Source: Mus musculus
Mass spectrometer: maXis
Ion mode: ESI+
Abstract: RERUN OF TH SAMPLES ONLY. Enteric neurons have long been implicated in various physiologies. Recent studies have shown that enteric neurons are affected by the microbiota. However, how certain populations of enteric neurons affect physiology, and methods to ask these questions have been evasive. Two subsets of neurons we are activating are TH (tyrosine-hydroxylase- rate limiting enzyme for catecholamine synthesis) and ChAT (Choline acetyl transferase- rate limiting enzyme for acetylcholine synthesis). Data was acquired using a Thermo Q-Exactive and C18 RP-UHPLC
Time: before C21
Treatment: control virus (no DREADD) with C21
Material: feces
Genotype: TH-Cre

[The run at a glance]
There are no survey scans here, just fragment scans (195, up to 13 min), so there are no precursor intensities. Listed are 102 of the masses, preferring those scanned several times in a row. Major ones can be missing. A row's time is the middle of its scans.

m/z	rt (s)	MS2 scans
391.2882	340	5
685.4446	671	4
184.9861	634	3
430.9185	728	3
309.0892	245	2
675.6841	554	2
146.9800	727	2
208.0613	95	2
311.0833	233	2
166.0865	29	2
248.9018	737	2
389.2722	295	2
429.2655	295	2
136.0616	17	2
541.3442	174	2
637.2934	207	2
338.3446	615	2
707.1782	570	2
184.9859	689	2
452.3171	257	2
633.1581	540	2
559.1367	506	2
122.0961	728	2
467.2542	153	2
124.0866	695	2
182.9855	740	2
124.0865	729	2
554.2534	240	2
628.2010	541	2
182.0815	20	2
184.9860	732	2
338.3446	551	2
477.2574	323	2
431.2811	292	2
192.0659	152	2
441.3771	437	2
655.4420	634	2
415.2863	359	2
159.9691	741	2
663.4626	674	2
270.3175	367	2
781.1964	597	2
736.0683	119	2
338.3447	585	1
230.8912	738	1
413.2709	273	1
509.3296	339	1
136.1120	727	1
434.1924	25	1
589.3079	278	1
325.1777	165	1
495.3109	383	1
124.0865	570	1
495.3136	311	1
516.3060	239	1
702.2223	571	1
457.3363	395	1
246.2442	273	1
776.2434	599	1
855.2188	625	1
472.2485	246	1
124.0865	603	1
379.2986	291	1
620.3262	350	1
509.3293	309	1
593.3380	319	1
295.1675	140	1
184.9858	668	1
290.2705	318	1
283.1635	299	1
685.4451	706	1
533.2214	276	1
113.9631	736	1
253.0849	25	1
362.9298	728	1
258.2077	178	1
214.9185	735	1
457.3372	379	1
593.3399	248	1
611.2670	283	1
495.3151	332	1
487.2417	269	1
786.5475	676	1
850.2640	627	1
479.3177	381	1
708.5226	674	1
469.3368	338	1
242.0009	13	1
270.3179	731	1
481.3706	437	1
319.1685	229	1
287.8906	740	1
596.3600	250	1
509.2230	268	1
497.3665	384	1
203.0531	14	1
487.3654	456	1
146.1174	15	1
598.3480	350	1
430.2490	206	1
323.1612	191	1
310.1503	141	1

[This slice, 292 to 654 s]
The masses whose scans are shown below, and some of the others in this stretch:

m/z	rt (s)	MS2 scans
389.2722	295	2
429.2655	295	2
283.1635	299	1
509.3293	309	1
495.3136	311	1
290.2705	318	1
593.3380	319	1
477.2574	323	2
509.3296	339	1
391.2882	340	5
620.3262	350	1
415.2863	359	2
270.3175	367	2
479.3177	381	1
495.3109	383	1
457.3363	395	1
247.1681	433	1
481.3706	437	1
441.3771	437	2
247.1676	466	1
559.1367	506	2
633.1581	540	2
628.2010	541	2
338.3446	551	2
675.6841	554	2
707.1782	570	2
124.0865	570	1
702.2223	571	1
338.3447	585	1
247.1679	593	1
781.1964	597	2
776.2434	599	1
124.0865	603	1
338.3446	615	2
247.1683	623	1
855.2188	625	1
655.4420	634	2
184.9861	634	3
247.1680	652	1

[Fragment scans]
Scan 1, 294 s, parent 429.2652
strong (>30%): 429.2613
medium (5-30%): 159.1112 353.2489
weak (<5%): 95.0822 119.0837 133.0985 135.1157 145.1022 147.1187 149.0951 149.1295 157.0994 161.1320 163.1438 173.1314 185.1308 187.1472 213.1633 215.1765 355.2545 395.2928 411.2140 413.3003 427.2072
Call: Ion formula probably C26H37O5+.

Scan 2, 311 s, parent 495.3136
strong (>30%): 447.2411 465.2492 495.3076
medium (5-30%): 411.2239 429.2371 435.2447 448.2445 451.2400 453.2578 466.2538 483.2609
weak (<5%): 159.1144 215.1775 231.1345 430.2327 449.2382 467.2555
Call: Ion formula probably C29H44NaO5+. This ion alone may not settle the call. Confidence 0.77.
Peaks:
215.1775 C16H23+
435.2447 C26H36NaO4+ loss of C3H8O
451.2400 C26H36NaO5+ loss of C3H8
453.2578 C26H38NaO5+ loss of C3H6
495.3076 C29H44NaO5+ precursor

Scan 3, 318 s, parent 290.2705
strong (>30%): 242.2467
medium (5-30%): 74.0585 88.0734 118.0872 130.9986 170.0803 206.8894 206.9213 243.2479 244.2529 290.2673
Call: Ion formula probably C16H36NO3+. Confidence 0.50.
Peaks:
74.0585 C3H8NO+
88.0734 C4H10NO+
242.2467 C15H32NO+ loss of CH4O2
290.2673 C16H36NO3+ precursor
Possible structures for C16H36NO3 [M]+ (probability):
dodecyl-hydroxy-bis(2-hydroxyethyl)azanium, CCCCCCCCCCCC[N+](O)(CCO)CCO (0.43)
not listed (0.57)

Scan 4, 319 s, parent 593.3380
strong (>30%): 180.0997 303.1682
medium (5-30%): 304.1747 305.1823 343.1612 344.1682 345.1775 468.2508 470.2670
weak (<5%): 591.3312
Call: Tentatively Urobilinogen, CCC1=C(C)C(Cc2[nH]c(Cc3[nH]c(CC4NC(=O)C(C)=C4CC)c(C)c3CCC(=O)O)c(CCC(=O)O)c2C)NC1=O (C33H44N4O6, [M+H]+). Confidence 0.64. Likely class: Tetrapyrroles and derivatives.
Peaks:
180.0997 C10H14NO2+
305.1823 C17H25N2O3+
468.2508 C31H34NO3+
470.2670 C31H36NO3+ loss of C2H9N3O3
Possible structures for C33H44N4O6 [M+H]+ (probability):
Urobilinogen, CCC1=C(C)C(Cc2[nH]c(Cc3[nH]c(CC4NC(=O)C(C)=C4CC)c(C)c3CCC(=O)O)c(CCC(=O)O)c2C)NC1=O (0.64)
CCC1=C(C)C(Cc2[nH]c(Cc3[nH]c(CC4NC(=O)C(CC)=C4C)c(C)c3CCC(=O)O)c(CCC(=O)O)c2C)NC1=O (0.06)
not listed (0.30)

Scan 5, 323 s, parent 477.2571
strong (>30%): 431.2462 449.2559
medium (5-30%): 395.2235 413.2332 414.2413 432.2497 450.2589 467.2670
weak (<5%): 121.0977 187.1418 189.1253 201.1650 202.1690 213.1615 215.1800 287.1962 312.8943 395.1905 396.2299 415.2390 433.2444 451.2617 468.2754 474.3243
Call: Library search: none. No formula scored well. Losses from the precursor: CO to 449.2559, CH2O2 to 431.2462, CH2O2 + H2O to 413.2332.

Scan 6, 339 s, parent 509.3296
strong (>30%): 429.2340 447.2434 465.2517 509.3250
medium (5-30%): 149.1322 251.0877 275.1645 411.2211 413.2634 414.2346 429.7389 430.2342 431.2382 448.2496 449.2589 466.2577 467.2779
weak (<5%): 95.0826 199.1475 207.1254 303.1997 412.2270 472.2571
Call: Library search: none. No formula scored well. Losses from the precursor: C3H6 to 467.2779. Low-mass fragments fit 149.1322 C11H17+.

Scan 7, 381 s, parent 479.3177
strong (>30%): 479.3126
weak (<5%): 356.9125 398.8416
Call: The ion is C29H44NaO4+. This ion alone may not settle the call.

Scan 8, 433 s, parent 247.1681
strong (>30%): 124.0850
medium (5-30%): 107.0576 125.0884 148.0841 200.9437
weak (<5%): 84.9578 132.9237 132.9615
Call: Ion formula probably C12H19N6+. Confidence 0.74.
Peaks:
107.0576 C6H7N2+ loss of C6H12N4
124.0850 C6H10N3+ loss of C6H9N3
148.0841 C8H10N3+ loss of C4H9N3

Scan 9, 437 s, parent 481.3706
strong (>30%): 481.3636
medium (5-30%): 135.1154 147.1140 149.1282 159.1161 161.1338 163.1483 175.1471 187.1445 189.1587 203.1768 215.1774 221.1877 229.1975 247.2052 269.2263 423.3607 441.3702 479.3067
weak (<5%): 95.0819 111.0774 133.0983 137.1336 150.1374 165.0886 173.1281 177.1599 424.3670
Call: C30H50NaO3+; most likely C30H50O3 as [M+Na]+. No structure assigned. A better scan would help confirm this. Confidence 0.73.
Peaks:
135.1154 C10H15+
159.1161 C12H15+
175.1471 C13H19+
215.1774 C16H23+
221.1877 C15H25O+
247.2052 C17H27O+
269.2263 C20H29+
423.3607 C30H47O+
481.3636 C30H50NaO3+ precursor

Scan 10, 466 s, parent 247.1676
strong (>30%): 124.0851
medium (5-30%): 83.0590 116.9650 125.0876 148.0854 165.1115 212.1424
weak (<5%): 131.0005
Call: Ion formula probably C12H19N6+. Confidence 0.74.
Peaks:
83.0590 C4H7N2+ loss of C8H12N4
124.0851 C6H10N3+ loss of C6H9N3
148.0854 C8H10N3+ loss of C4H9N3
165.1115 C8H13N4+ loss of C4H6N2

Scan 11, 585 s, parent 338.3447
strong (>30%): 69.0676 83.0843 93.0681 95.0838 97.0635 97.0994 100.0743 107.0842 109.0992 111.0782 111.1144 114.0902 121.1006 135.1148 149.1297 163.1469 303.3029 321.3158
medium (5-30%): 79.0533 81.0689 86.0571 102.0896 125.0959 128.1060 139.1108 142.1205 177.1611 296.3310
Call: C22H44NO+; most likely C22H43NO as [M+H]+. No structure assigned. Confidence 0.96. Likely class: Fatty Acyls.
Peaks:
69.0676 C5H9+
79.0533 C6H7+
81.0689 C6H9+
83.0843 C6H11+
93.0681 C7H9+
95.0838 C7H11+
97.0635 C6H9O+
97.0994 C7H13+
100.0743 C5H10NO+
102.0896 C5H12NO+
107.0842 C8H11+
109.0992 C8H13+
111.0782 C7H11O+
111.1144 C8H15+
114.0902 C6H12NO+
121.1006 C9H13+
125.0959 C8H13O+
128.1060 C7H14NO+
135.1148 C10H15+
139.1108 C9H15O+ loss of C13H29N
142.1205 C8H16NO+ loss of C14H28
149.1297 C11H17+
163.1469 C12H19+
177.1611 C13H21+
296.3310 C20H42N+ loss of C2H2O
303.3029 C22H39+ loss of H2O + NH3

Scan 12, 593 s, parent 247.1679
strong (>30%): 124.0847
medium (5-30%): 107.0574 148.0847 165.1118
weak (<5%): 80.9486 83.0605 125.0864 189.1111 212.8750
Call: Ion formula probably C12H19N6+. Confidence 0.74.
Peaks:
107.0574 C6H7N2+ loss of C6H12N4
124.0847 C6H10N3+ loss of C6H9N3
148.0847 C8H10N3+ loss of C4H9N3
165.1118 C8H13N4+ loss of C4H6N2

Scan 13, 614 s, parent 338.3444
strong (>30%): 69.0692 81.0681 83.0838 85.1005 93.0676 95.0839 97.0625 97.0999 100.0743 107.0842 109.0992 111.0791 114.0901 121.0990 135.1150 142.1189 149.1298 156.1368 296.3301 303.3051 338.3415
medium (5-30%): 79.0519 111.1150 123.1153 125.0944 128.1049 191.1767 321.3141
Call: C22H44NO+; most likely C22H43NO as [M+H]+. No structure assigned. Confidence 0.96. Likely class: Fatty Acyls.
Peaks:
69.0692 C5H9+
79.0519 C6H7+
81.0681 C6H9+
83.0838 C6H11+
85.1005 C6H13+
93.0676 C7H9+
95.0839 C7H11+
97.0625 C6H9O+
97.0999 C7H13+
100.0743 C5H10NO+
107.0842 C8H11+
109.0992 C8H13+
111.0791 C7H11O+
111.1150 C8H15+
114.0901 C6H12NO+
121.0990 C9H13+
123.1153 C9H15+
125.0944 C8H13O+
128.1049 C7H14NO+
135.1150 C10H15+
149.1298 C11H17+
156.1368 C9H18NO+ loss of C13H26
296.3301 C20H42N+ loss of C2H2O
321.3141 C22H41O+ loss of NH3
338.3415 C22H44NO+ precursor

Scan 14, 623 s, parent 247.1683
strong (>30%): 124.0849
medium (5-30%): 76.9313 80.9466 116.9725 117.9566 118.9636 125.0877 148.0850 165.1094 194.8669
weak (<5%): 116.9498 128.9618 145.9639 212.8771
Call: Ion formula probably C12H19N6+. A better scan would help confirm this. Confidence 0.81.
Peaks:
124.0849 C6H10N3+ loss of C6H9N3
148.0850 C8H10N3+ loss of C4H9N3

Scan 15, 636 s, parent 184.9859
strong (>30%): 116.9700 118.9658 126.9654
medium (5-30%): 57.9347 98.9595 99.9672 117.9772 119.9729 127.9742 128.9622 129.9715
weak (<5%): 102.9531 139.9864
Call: Likely inorganic or metal-containing ion. Confidence 0.80.

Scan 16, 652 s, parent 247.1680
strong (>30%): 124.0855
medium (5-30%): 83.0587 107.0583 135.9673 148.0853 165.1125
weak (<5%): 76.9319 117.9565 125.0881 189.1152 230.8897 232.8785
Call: Ion formula probably C12H19N6+. Confidence 0.74.
Peaks:
83.0587 C4H7N2+ loss of C8H12N4
107.0583 C6H7N2+ loss of C6H12N4
124.0855 C6H10N3+ loss of C6H9N3
148.0853 C8H10N3+ loss of C4H9N3
165.1125 C8H13N4+ loss of C4H6N2

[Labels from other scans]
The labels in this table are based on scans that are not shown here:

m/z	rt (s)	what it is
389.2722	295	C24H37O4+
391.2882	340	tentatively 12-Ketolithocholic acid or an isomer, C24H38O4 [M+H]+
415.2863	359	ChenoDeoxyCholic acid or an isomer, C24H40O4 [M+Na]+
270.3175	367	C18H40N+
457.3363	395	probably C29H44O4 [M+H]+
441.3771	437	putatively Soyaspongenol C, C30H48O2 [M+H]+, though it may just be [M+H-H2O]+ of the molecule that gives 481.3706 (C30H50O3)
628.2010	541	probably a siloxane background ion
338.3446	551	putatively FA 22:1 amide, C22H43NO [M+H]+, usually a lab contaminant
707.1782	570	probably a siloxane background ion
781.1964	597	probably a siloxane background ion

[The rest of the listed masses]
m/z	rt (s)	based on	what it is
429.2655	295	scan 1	tentatively C26H37O5+
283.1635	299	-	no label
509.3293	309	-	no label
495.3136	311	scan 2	tentatively C29H44NaO5+
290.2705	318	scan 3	tentatively C16H36NO3+
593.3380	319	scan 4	tentatively Urobilinogen, C33H44N4O6 [M+H]+
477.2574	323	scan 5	no label
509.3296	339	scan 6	no label
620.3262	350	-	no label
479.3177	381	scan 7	probably C29H44NaO4+
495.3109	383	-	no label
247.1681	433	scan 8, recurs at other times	tentatively C12H19N6+ (perhaps background, or a peak's tail)
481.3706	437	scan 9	probably C30H50O3 [M+Na]+
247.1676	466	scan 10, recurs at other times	tentatively C12H19N6+ (perhaps background, or a peak's tail)
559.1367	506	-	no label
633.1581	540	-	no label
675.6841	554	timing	probably [2M+H]+ of the molecule that gives 338.3446 (putatively FA 22:1 amide), usually a lab contaminant
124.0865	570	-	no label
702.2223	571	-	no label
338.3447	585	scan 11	probably C22H43NO [M+H]+
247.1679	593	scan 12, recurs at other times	tentatively C12H19N6+ (perhaps background, or a peak's tail)
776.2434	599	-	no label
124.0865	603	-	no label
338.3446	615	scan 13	probably C22H43NO [M+H]+
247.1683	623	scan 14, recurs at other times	tentatively C12H19N6+ (perhaps background, or a peak's tail)
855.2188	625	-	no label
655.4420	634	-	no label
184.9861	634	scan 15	probably an inorganic or metal-containing ion
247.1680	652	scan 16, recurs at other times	tentatively C12H19N6+ (perhaps background, or a peak's tail)

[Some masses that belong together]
- At 551 s, 2 masses probably come from one molecule, putatively FA 22:1 amide (C22H43NO), usually a lab contaminant: 338.3446 [M+H]+ and 675.6841 [2M+H]+.